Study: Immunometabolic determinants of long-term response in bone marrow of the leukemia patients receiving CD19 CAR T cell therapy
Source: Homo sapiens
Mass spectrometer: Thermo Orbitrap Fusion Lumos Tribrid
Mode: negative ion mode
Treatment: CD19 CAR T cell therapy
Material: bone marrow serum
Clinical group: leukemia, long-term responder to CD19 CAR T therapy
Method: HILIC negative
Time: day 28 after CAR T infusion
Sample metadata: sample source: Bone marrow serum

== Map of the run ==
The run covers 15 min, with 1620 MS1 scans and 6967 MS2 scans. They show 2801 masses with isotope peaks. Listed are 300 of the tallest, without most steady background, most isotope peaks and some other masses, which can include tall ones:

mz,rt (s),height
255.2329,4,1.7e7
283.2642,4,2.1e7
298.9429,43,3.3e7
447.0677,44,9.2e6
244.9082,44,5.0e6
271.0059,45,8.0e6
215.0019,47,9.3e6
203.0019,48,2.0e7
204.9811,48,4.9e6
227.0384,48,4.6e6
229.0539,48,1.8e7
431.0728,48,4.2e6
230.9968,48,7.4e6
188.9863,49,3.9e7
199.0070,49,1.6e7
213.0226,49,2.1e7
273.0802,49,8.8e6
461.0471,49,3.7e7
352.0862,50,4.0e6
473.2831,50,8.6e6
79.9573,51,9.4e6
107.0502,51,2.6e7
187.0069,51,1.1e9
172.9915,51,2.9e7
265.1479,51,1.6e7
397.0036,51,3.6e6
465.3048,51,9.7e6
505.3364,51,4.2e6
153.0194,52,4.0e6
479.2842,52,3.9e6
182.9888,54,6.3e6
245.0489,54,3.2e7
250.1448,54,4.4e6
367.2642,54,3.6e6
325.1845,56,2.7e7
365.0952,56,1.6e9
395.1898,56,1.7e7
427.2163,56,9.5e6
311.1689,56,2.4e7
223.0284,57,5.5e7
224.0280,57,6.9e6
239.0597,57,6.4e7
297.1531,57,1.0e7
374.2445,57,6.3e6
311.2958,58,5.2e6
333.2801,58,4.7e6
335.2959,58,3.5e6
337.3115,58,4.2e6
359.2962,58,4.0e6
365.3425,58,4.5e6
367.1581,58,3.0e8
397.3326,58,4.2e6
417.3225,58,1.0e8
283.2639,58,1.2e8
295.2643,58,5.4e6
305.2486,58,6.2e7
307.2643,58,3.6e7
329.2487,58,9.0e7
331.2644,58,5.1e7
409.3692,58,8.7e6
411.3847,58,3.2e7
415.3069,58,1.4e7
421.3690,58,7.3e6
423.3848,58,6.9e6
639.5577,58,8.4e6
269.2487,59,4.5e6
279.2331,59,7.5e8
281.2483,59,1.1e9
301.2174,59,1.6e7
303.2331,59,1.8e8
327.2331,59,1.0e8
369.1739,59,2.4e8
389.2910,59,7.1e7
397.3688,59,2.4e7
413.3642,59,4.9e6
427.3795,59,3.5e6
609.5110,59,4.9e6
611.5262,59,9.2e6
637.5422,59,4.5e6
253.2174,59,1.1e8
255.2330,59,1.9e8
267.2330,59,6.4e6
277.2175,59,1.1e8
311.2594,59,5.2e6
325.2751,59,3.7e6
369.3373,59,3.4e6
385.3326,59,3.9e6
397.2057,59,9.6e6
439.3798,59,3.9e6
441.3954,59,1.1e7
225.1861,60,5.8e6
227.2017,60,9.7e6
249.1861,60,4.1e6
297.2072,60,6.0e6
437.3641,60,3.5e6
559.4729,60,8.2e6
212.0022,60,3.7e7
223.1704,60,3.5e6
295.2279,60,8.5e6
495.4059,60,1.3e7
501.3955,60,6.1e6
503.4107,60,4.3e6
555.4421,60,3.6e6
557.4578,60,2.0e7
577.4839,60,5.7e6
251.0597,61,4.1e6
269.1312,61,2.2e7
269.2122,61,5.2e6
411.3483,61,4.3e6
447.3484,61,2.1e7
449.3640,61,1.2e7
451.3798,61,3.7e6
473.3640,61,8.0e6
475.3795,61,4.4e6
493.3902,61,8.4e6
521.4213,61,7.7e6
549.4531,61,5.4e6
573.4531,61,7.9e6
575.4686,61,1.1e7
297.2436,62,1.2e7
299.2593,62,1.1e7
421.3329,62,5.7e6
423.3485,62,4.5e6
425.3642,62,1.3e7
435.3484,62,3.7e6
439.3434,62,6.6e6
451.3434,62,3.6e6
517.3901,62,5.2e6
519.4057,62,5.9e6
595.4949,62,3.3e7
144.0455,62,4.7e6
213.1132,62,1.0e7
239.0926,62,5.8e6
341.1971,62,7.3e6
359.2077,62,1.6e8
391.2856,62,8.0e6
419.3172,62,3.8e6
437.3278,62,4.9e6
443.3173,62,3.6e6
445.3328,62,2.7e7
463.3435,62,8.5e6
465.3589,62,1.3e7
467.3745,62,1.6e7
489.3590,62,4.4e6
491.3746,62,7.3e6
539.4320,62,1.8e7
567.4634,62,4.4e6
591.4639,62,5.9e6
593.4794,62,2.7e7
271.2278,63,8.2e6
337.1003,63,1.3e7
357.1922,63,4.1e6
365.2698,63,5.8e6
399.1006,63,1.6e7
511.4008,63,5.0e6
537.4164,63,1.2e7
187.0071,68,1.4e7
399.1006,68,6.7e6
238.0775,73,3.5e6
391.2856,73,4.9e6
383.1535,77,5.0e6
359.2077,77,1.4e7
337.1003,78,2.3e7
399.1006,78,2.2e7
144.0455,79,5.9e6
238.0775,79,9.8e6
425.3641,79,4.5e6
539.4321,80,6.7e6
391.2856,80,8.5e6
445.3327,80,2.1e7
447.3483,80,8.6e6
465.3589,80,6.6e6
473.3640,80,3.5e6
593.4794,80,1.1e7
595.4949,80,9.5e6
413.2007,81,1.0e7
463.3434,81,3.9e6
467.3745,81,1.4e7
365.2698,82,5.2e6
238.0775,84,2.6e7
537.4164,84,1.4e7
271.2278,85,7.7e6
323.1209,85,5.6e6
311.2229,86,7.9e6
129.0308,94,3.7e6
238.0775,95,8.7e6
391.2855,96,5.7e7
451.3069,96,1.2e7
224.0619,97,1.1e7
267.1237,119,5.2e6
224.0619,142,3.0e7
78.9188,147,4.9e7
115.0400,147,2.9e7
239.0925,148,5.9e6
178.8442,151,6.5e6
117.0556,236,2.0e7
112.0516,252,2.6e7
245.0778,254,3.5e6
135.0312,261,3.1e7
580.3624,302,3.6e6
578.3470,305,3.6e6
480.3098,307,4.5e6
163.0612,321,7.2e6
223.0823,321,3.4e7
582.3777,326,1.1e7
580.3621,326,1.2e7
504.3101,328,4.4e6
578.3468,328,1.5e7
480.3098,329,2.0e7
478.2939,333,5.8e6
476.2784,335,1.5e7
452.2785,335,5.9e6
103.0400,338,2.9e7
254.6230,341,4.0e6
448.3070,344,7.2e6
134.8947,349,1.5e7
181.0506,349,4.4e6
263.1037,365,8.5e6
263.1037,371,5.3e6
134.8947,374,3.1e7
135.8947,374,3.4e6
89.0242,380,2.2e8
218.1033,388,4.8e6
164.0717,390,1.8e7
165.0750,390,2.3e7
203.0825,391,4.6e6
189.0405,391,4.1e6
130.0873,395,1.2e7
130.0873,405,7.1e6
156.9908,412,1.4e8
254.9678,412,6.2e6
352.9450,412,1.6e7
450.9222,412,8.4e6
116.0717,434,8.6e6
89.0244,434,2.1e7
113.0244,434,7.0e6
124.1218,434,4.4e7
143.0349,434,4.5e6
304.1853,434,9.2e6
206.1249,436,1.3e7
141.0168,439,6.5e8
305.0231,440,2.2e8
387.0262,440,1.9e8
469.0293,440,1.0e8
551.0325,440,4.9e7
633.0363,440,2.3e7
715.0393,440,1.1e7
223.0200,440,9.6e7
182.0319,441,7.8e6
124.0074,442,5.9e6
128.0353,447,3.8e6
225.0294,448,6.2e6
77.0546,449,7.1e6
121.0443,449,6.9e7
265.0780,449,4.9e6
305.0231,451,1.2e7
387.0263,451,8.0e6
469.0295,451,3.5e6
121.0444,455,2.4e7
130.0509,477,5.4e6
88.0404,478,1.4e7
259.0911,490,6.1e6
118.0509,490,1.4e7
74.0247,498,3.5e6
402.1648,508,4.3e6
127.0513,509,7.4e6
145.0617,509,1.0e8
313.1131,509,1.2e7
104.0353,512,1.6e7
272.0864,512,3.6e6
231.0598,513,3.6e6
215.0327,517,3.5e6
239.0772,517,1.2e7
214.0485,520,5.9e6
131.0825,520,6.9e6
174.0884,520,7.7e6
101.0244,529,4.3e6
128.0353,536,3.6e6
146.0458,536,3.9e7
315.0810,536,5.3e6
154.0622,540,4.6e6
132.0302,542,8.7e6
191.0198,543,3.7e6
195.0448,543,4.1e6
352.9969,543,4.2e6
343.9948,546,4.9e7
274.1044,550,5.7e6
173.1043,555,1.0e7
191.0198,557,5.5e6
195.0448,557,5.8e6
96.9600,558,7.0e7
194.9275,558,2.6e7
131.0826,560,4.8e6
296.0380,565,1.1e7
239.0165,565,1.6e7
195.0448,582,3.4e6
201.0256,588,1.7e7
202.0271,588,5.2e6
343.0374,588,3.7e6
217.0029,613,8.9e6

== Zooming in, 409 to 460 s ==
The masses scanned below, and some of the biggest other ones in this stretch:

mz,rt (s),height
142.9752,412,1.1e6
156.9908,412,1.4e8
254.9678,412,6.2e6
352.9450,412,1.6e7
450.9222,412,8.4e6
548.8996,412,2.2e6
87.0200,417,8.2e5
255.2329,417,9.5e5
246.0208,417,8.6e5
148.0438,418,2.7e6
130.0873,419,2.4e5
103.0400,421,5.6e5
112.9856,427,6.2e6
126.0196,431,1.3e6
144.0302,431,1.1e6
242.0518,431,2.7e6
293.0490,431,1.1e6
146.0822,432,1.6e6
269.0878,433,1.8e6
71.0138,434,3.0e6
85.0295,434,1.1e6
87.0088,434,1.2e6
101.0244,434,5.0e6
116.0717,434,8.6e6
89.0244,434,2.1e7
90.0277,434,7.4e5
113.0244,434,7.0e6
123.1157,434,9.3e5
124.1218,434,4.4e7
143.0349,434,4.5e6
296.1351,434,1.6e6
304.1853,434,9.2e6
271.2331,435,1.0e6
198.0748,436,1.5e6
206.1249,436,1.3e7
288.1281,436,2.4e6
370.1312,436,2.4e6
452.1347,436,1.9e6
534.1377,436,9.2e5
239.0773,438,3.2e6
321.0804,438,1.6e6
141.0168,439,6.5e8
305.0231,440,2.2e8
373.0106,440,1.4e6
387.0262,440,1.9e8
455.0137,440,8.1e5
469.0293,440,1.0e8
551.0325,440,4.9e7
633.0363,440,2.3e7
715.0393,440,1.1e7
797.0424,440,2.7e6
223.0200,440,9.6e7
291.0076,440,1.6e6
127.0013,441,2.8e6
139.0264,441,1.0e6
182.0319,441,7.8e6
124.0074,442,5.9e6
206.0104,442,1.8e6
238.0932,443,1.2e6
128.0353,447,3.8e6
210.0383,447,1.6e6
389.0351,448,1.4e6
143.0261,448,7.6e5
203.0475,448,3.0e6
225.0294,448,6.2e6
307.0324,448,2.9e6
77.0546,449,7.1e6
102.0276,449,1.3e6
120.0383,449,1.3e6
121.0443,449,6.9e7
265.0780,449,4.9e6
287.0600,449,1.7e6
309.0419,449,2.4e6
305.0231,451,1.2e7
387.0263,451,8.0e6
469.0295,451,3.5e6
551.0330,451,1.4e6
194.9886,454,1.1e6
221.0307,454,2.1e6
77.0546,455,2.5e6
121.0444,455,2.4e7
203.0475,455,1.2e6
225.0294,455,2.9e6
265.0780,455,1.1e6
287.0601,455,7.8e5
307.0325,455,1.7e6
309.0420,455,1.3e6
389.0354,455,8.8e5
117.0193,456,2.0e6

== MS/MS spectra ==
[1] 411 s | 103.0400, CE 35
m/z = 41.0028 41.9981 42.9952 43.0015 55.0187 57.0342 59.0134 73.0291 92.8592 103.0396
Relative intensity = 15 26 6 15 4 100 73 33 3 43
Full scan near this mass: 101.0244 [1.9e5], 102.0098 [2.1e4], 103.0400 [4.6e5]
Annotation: The ion is C4H7O3-.
Fragment ions:
m/z 103.0396 C4H7O3- (precursor)
m/z 73.0291 C3H5O2- (loss of CH2O)
m/z 59.0134 C2H3O2- (loss of C2H4O)
m/z 57.0342 C3H5O- (loss of CH2O2)
m/z 41.0028 C2HO- (loss of C2H6O2)

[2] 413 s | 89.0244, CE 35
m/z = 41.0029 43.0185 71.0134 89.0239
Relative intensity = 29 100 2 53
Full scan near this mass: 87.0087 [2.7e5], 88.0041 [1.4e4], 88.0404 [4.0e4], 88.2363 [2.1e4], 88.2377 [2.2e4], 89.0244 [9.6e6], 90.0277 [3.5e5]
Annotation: The ion is C3H5O3-.
Fragment ions:
m/z 89.0239 C3H5O3- (precursor)
m/z 43.0185 C2H3O- (loss of CH2O2)
m/z 41.0029 C2HO- (loss of CH4O2)

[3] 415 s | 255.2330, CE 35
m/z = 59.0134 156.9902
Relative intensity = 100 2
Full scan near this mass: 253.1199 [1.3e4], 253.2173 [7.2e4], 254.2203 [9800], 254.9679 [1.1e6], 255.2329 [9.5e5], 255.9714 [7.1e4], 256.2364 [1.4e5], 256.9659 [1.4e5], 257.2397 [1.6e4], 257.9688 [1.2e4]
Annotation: Likely formula C16H32O2 ([M-H]-, ion C16H31O2-). Likely class: Fatty Acyls.
Fragment ions:
m/z 59.0134 C2H3O2-

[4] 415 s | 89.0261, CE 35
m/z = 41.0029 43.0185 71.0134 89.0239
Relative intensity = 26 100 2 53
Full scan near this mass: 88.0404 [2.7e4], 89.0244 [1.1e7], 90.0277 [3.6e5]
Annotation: The ion is C3H5O3-.
Fragment ions:
m/z 89.0239 C3H5O3- (precursor)
m/z 43.0185 C2H3O- (loss of CH2O2)
m/z 41.0029 C2HO- (loss of CH4O2)

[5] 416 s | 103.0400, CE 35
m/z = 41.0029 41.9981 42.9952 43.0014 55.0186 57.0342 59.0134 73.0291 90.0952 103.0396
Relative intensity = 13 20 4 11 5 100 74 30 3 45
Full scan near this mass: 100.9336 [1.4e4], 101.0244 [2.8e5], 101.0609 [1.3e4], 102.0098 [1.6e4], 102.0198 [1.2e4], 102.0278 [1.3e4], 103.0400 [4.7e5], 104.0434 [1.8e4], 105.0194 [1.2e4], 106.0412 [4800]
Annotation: The ion is C4H7O3-.
Fragment ions:
m/z 103.0396 C4H7O3- (precursor)
m/z 73.0291 C3H5O2- (loss of CH2O)
m/z 59.0134 C2H3O2- (loss of C2H4O)
m/z 57.0342 C3H5O- (loss of CH2O2)
m/z 55.0186 C3H3O- (loss of CH4O2)
m/z 41.0029 C2HO- (loss of C2H6O2)

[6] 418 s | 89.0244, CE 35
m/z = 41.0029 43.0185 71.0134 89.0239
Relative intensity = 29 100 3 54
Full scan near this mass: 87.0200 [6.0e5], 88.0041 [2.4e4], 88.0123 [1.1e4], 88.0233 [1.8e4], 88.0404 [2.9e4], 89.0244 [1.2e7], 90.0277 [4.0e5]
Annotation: The ion is C3H5O3-.
Fragment ions:
m/z 89.0239 C3H5O3- (precursor)
m/z 43.0185 C2H3O- (loss of CH2O2)
m/z 41.0029 C2HO- (loss of CH4O2)

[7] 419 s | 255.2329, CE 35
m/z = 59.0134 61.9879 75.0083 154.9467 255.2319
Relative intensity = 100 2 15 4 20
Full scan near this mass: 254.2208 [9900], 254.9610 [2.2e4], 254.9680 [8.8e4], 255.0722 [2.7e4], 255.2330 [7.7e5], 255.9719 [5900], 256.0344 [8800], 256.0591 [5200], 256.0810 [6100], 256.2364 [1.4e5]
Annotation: Likely formula C16H32O2 ([M-H]-, ion C16H31O2-).
Ranked candidates for C16H32O2 [M-H]-:
Tetradecyl acetate, CCCCCCCCCCCCCCOC(C)=O 0.19
other 0.81
Fragment ions:
m/z 255.2319 C16H31O2- (precursor)
m/z 59.0134 C2H3O2-

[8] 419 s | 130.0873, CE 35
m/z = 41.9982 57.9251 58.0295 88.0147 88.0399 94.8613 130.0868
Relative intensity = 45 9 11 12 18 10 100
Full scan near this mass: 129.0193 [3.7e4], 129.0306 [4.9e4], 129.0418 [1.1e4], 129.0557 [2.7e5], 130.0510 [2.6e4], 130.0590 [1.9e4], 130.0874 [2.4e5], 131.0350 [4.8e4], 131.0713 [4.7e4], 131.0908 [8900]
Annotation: The ion is C6H12NO2-.
Fragment ions:
m/z 130.0868 C6H12NO2- (precursor)
m/z 88.0399 C3H6NO2- (loss of C3H6)
m/z 58.0295 C2H4NO- (loss of C4H8O)
m/z 41.9982 CNO- (loss of C5H12O)

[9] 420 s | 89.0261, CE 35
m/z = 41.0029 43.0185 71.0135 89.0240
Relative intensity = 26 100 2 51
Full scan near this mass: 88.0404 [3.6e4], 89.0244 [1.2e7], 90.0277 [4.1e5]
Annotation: The ion is C3H5O3-.
Fragment ions:
m/z 89.0240 C3H5O3- (precursor)
m/z 43.0185 C2H3O- (loss of CH2O2)
m/z 41.0029 C2HO- (loss of CH4O2)

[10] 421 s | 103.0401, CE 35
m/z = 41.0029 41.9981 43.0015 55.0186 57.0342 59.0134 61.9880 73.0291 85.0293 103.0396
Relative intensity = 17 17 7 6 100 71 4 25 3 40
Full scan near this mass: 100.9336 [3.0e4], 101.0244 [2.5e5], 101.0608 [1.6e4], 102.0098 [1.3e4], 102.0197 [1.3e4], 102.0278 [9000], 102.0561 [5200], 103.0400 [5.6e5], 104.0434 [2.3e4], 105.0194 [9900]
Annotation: The ion is C4H7O3-.
Fragment ions:
m/z 103.0396 C4H7O3- (precursor)
m/z 73.0291 C3H5O2- (loss of CH2O)
m/z 59.0134 C2H3O2- (loss of C2H4O)
m/z 57.0342 C3H5O- (loss of CH2O2)
m/z 55.0186 C3H3O- (loss of CH4O2)
m/z 41.0029 C2HO- (loss of C2H6O2)

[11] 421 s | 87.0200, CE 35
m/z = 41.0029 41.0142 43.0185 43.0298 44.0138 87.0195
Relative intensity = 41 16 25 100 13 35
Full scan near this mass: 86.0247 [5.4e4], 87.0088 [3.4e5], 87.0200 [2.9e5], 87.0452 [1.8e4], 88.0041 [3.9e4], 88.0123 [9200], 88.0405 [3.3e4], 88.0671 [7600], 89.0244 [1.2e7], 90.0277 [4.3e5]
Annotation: The ion is C2H3N2O2-.
Fragment ions:
m/z 87.0195 C2H3N2O2- (precursor)
m/z 44.0138 CH2NO- (loss of HNCO)

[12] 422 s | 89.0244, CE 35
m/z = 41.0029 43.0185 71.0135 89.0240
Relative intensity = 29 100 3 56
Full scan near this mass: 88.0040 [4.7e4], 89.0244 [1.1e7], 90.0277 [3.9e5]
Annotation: The ion is C3H5O3-.
Fragment ions:
m/z 89.0240 C3H5O3- (precursor)
m/z 43.0185 C2H3O- (loss of CH2O2)
m/z 41.0029 C2HO- (loss of CH4O2)

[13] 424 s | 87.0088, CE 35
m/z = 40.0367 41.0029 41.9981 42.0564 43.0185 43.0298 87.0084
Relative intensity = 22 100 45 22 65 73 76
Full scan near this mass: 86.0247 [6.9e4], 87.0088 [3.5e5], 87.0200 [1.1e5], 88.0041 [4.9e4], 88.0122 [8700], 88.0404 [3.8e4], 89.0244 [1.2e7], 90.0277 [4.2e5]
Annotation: The ion is C3H3O3-.
Fragment ions:
m/z 87.0084 C3H3O3- (precursor)
m/z 43.0185 C2H3O- (loss of CO2)
m/z 41.0029 C2HO- (loss of CH2O2)

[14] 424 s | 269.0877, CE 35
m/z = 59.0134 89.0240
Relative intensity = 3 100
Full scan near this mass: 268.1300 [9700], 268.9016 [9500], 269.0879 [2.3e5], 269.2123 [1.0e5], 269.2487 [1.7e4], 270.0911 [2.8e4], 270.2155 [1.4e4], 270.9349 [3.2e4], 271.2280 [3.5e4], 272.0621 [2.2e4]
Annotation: The ion is C9H17O9-.
Fragment ions:
m/z 89.0240 C3H5O3-

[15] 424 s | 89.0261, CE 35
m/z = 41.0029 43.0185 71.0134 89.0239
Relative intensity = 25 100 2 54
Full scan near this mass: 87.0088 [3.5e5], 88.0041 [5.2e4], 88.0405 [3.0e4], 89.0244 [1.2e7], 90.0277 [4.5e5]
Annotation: The ion is C3H5O3-.
Fragment ions:
m/z 89.0239 C3H5O3- (precursor)
m/z 43.0185 C2H3O- (loss of CH2O2)
m/z 41.0029 C2HO- (loss of CH4O2)

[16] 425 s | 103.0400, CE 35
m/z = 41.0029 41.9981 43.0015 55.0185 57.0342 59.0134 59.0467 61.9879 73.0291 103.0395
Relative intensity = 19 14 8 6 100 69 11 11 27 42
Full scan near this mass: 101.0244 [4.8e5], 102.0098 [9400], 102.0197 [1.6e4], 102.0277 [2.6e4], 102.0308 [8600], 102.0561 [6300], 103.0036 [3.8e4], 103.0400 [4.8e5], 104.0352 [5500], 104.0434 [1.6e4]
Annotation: The ion is C4H7O3-.
Fragment ions:
m/z 103.0395 C4H7O3- (precursor)
m/z 73.0291 C3H5O2- (loss of CH2O)
m/z 59.0134 C2H3O2- (loss of C2H4O)
m/z 57.0342 C3H5O- (loss of CH2O2)
m/z 55.0185 C3H3O- (loss of CH4O2)
m/z 41.0029 C2HO- (loss of C2H6O2)

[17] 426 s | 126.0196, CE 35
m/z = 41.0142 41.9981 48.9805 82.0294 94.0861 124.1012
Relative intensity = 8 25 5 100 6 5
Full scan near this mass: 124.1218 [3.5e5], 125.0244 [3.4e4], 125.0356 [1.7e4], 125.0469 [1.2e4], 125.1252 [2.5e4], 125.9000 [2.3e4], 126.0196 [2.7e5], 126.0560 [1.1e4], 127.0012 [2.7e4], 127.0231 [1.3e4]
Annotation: The ion is C5H4NO3-.
Fragment ions:
m/z 82.0294 C4H4NO- (loss of CO2)
m/z 41.9981 CNO- (loss of C4H4O2)

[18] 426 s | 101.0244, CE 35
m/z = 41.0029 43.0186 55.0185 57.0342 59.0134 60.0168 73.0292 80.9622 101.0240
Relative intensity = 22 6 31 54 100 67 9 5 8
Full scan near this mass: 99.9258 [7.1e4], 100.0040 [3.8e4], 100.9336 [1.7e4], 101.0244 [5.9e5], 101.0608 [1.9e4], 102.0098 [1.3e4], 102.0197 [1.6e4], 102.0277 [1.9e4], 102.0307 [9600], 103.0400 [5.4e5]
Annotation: The ion is C4H5O3-.
Fragment ions:
m/z 101.0240 C4H5O3- (precursor)
m/z 73.0292 C3H5O2- (loss of CO)
m/z 59.0134 C2H3O2- (loss of C2H2O)
m/z 57.0342 C3H5O- (loss of CO2)
m/z 55.0185 C3H3O- (loss of CH2O2)
m/z 43.0186 C2H3O- (loss of C2H2O2)
m/z 41.0029 C2HO- (loss of C2H4O2)

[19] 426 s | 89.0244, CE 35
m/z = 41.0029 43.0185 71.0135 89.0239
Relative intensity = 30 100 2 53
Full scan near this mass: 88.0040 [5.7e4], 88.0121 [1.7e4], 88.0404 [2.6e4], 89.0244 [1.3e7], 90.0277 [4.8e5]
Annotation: The ion is C3H5O3-.
Fragment ions:
m/z 89.0239 C3H5O3- (precursor)
m/z 43.0185 C2H3O- (loss of CH2O2)
m/z 41.0029 C2HO- (loss of CH4O2)

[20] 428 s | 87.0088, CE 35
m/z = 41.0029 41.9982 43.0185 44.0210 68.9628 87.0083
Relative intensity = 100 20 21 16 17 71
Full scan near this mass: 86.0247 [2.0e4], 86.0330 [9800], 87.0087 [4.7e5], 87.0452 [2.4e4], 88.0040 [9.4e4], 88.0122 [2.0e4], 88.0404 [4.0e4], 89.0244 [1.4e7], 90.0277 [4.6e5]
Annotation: The ion is C3H3O3-. Possibly formed in the source.
Fragment ions:
m/z 87.0083 C3H3O3- (precursor)
m/z 43.0185 C2H3O- (loss of CO2)
m/z 41.0029 C2HO- (loss of CH2O2)

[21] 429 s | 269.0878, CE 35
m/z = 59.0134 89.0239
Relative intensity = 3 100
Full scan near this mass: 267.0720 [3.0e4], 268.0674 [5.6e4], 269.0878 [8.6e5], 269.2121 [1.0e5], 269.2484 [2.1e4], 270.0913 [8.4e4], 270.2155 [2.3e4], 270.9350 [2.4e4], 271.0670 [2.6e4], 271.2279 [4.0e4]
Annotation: The ion is C9H17O9-.
Fragment ions:
m/z 89.0239 C3H5O3-

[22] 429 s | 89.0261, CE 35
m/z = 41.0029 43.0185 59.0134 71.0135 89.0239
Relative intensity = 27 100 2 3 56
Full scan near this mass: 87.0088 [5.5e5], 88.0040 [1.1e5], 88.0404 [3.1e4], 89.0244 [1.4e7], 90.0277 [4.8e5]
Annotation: The ion is C3H5O3-.
Fragment ions:
m/z 89.0239 C3H5O3- (precursor)
m/z 43.0185 C2H3O- (loss of CH2O2)
m/z 41.0029 C2HO- (loss of CH4O2)

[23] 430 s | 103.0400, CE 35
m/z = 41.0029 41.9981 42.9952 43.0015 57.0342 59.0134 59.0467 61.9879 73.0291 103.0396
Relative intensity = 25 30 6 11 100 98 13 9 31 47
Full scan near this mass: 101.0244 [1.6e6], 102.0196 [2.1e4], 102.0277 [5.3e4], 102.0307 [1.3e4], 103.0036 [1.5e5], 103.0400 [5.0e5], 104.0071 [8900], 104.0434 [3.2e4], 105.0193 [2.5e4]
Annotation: The ion is C4H7O3-.
Fragment ions:
m/z 103.0396 C4H7O3- (precursor)
m/z 73.0291 C3H5O2- (loss of CH2O)
m/z 59.0134 C2H3O2- (loss of C2H4O)
m/z 57.0342 C3H5O- (loss of CH2O2)
m/z 41.0029 C2HO- (loss of C2H6O2)

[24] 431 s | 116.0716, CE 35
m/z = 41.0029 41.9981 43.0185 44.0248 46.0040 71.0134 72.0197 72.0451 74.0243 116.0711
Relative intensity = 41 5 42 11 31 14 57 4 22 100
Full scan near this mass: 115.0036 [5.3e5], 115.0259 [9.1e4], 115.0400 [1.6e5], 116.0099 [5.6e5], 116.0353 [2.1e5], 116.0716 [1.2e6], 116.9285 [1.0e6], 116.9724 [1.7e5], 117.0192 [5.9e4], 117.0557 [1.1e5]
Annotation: Likely formula C5H11NO2 ([M-H]-, ion C5H10NO2-).
Fragment ions:
m/z 116.0711 C5H10NO2- (precursor)
m/z 74.0243 C2H4NO2- (loss of C3H6)
m/z 72.0451 C3H6NO- (loss of C2H4O)
m/z 71.0134 C3H3O2- (loss of C2H7N)
m/z 43.0185 C2H3O- (loss of C3H7NO)
m/z 41.9981 CNO- (loss of C4H10O)
m/z 41.0029 C2HO- (loss of C3H9NO)

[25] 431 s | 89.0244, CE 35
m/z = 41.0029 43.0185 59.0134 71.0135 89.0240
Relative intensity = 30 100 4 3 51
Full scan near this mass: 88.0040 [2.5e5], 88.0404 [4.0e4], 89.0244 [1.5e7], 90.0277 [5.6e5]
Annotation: The ion is C3H5O3-.
Fragment ions:
m/z 89.0240 C3H5O3- (precursor)
m/z 43.0185 C2H3O- (loss of CH2O2)
m/z 41.0029 C2HO- (loss of CH4O2)

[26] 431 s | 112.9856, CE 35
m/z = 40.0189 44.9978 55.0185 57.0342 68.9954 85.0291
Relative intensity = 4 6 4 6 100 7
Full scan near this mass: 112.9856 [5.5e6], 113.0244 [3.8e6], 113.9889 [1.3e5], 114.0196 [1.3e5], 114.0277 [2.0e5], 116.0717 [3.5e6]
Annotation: Likely Trifluoroacetic acid, O=C(O)C(F)(F)F (C2HF3O2, [M-H]-). Likely class: Carboxylic acids and derivatives. A better scan would help confirm this.
Ranked candidates for C2HF3O2 [M-H]-:
Trifluoroacetic acid, O=C(O)C(F)(F)F 0.78
other 0.22
Fragment ions:
m/z 68.9954 CF3- (loss of CO2)

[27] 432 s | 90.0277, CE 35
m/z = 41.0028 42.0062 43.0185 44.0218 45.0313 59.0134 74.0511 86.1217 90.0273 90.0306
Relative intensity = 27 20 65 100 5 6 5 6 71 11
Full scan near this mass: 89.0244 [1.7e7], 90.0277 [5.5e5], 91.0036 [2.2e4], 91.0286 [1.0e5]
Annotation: The ion is C3H5O3-. The selected precursor is its M+1 isotope peak.

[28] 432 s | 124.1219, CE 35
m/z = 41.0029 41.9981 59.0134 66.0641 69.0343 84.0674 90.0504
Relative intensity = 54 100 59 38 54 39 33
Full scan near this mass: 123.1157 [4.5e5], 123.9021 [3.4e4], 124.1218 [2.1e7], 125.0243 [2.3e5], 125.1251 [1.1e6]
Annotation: Likely inorganic or metal-containing ion. A better scan would help confirm this.

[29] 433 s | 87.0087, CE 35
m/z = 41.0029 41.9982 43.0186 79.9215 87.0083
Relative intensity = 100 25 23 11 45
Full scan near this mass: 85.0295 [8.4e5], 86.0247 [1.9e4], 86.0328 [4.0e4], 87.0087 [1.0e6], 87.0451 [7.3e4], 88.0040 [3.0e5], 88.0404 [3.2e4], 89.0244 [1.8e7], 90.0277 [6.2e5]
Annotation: The ion is C3H3O3-. Possibly formed in the source.
Fragment ions:
m/z 87.0083 C3H3O3- (precursor)
m/z 43.0186 C2H3O- (loss of CO2)
m/z 41.0029 C2HO- (loss of CH2O2)

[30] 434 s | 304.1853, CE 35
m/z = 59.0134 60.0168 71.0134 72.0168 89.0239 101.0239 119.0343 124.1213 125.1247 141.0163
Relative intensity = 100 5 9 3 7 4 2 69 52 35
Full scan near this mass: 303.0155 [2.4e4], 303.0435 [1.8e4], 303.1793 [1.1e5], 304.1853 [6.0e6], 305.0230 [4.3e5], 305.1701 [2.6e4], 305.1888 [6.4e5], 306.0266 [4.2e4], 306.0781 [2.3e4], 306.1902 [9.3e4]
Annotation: Neutral losses: C6H12O6 to 124.1213. By mass alone: 89.0239 C3H5O3-, 71.0134 C3H3O2-, 59.0134 C2H3O2-. No formula scored well. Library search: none.

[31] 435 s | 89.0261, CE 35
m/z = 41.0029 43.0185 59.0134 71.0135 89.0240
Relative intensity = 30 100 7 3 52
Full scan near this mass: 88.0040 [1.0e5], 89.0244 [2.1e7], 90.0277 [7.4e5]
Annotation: The ion is C3H5O3-.
Fragment ions:
m/z 89.0240 C3H5O3- (precursor)
m/z 59.0134 C2H3O2- (loss of CH2O)
m/z 43.0185 C2H3O- (loss of CH2O2)
m/z 41.0029 C2HO- (loss of CH4O2)

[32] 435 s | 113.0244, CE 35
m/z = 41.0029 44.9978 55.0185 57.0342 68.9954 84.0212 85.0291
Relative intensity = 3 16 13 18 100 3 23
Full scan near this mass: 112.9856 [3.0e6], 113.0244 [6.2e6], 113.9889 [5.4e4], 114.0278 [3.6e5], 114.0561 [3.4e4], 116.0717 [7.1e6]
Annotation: Likely formula C5H6O3 ([M-H]-, ion C5H5O3-). Much of the strong signal is not assigned to this ion.

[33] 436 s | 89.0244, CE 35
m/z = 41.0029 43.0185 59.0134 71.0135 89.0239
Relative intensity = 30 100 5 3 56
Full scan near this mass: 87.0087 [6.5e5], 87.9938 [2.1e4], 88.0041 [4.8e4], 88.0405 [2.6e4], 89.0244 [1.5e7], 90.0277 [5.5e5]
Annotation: The ion is C3H5O3-.
Fragment ions:
m/z 89.0239 C3H5O3- (precursor)
m/z 59.0134 C2H3O2- (loss of CH2O)
m/z 43.0185 C2H3O- (loss of CH2O2)
m/z 41.0029 C2HO- (loss of CH4O2)

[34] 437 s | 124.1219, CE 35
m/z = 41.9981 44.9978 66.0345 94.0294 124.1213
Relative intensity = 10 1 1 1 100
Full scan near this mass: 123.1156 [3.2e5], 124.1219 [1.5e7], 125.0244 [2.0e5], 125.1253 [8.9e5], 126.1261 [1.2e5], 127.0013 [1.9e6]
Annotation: Likely inorganic or metal-containing ion. A better scan would help confirm this.

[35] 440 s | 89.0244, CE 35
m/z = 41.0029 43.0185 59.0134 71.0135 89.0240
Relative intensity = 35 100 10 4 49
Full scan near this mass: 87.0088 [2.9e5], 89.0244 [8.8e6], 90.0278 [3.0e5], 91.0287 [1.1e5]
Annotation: The ion is C3H5O3-.
Fragment ions:
m/z 89.0240 C3H5O3- (precursor)
m/z 59.0134 C2H3O2- (loss of CH2O)
m/z 43.0185 C2H3O- (loss of CH2O2)
m/z 41.0029 C2HO- (loss of CH4O2)

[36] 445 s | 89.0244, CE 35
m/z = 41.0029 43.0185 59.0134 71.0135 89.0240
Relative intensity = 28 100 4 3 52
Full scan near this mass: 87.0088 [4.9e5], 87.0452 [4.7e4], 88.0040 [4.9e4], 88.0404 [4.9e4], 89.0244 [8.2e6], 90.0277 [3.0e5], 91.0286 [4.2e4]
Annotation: The ion is C3H5O3-.
Fragment ions:
m/z 89.0240 C3H5O3- (precursor)
m/z 59.0134 C2H3O2- (loss of CH2O)
m/z 43.0185 C2H3O- (loss of CH2O2)
m/z 41.0029 C2HO- (loss of CH4O2)

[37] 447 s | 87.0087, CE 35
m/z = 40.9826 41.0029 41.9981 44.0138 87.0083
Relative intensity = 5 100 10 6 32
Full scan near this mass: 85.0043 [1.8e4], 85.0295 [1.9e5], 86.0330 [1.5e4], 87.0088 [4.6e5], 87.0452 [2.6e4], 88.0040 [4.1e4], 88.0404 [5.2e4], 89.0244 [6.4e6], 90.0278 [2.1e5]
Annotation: The ion is C3H3O3-.
Fragment ions:
m/z 87.0083 C3H3O3- (precursor)
m/z 41.0029 C2HO- (loss of CH2O2)

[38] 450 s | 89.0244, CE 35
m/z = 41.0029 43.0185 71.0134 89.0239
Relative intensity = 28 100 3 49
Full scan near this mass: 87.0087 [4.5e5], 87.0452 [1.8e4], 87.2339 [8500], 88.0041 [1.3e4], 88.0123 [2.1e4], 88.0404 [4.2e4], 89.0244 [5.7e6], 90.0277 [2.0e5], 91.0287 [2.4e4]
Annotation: The ion is C3H5O3-.
Fragment ions:
m/z 89.0239 C3H5O3- (precursor)
m/z 43.0185 C2H3O- (loss of CH2O2)
m/z 41.0029 C2HO- (loss of CH4O2)

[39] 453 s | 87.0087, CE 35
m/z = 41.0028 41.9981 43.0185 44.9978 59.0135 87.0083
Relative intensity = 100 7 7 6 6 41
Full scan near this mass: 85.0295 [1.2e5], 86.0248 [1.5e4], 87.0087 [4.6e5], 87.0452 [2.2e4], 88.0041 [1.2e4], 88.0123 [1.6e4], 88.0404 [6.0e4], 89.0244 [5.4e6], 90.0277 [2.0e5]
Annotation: The ion is C3H3O3-.
Fragment ions:
m/z 87.0083 C3H3O3- (precursor)
m/z 59.0135 C2H3O2- (loss of CO)
m/z 44.9978 CHO2- (loss of C2H2O)
m/z 43.0185 C2H3O- (loss of CO2)
m/z 41.0028 C2HO- (loss of CH2O2)

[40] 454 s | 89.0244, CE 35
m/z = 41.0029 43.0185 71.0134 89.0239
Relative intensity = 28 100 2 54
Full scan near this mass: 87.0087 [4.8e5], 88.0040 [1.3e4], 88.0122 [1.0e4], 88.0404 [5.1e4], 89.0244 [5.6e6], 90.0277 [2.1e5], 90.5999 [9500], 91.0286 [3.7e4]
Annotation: The ion is C3H5O3-.
Fragment ions:
m/z 89.0239 C3H5O3- (precursor)
m/z 43.0185 C2H3O- (loss of CH2O2)
m/z 41.0029 C2HO- (loss of CH4O2)

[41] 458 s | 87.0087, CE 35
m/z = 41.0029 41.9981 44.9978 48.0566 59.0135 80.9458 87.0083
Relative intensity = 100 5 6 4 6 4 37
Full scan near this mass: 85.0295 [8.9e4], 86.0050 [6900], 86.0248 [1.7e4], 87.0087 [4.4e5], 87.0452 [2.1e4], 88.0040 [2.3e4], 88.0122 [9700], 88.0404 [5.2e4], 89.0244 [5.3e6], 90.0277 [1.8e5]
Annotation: The ion is C3H3O3-.
Fragment ions:
m/z 87.0083 C3H3O3- (precursor)
m/z 59.0135 C2H3O2- (loss of CO)
m/z 44.9978 CHO2- (loss of C2H2O)
m/z 41.0029 C2HO- (loss of CH2O2)

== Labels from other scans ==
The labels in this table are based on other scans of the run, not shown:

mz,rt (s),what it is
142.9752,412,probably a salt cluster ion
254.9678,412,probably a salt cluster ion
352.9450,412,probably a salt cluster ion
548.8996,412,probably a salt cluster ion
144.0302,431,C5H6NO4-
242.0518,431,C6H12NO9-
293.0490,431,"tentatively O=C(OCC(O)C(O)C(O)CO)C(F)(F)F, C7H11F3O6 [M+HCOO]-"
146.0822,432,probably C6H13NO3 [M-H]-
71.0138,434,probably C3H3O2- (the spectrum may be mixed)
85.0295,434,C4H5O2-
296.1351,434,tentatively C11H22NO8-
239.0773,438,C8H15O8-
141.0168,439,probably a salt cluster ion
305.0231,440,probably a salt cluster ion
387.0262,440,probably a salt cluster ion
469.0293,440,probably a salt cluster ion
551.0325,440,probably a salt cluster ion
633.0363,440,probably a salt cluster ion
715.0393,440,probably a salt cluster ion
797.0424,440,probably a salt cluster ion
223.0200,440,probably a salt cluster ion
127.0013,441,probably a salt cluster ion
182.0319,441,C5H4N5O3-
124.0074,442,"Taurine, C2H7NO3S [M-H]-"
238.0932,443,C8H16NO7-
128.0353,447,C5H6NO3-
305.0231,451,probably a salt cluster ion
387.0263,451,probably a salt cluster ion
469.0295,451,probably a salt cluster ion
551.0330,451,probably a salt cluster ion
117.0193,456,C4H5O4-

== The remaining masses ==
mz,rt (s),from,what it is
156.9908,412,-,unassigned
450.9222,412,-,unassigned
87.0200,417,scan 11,C2H3N2O2-
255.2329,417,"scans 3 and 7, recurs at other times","probably C16H32O2 [M-H]- (perhaps background, or a peak's tail)"
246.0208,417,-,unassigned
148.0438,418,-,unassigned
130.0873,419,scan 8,C6H12NO2-
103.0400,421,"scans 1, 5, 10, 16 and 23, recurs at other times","C4H7O3- (perhaps background, or a peak's tail)"
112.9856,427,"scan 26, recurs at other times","likely Trifluoroacetic acid, C2HF3O2 [M-H]-, usually a lab contaminant (perhaps background, or a peak's tail)"
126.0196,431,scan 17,C5H4NO3-
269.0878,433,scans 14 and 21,C9H17O9-
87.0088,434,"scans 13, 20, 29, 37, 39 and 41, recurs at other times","C3H3O3- (perhaps background, or a peak's tail)"
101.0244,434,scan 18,C4H5O3-
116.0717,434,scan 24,probably C5H11NO2 [M-H]-
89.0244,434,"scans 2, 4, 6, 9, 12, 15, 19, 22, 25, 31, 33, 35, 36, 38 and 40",C3H5O3-
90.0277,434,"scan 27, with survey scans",probably an isotope peak of 89.0244
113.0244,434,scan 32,probably C5H6O3 [M-H]- (the spectrum may be mixed)
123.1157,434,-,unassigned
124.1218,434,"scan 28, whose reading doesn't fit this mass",unassigned
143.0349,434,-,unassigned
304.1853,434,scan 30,unassigned
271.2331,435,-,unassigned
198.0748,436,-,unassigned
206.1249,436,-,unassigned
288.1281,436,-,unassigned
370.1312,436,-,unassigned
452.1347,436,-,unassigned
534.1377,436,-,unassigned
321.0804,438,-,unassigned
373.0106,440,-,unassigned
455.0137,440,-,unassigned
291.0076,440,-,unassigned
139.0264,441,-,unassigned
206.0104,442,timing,probably [M-H+CH3COONa]- of the molecule that gives 124.0074 (Taurine)
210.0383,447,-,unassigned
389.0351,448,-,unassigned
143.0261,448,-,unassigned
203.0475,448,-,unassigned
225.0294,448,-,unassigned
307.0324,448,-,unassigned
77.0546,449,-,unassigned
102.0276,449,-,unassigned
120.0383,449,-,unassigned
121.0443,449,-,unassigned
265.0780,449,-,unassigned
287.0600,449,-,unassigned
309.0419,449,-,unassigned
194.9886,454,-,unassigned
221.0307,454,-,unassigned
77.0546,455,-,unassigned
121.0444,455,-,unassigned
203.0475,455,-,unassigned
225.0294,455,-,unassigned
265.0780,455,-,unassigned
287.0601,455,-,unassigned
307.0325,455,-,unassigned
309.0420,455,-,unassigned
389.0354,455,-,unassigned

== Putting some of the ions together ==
- At 442 s, 2 masses probably come from one molecule, Taurine (C2H7NO3S): 124.0074 [M-H]- and 206.0104 [M-H+CH3COONa]-.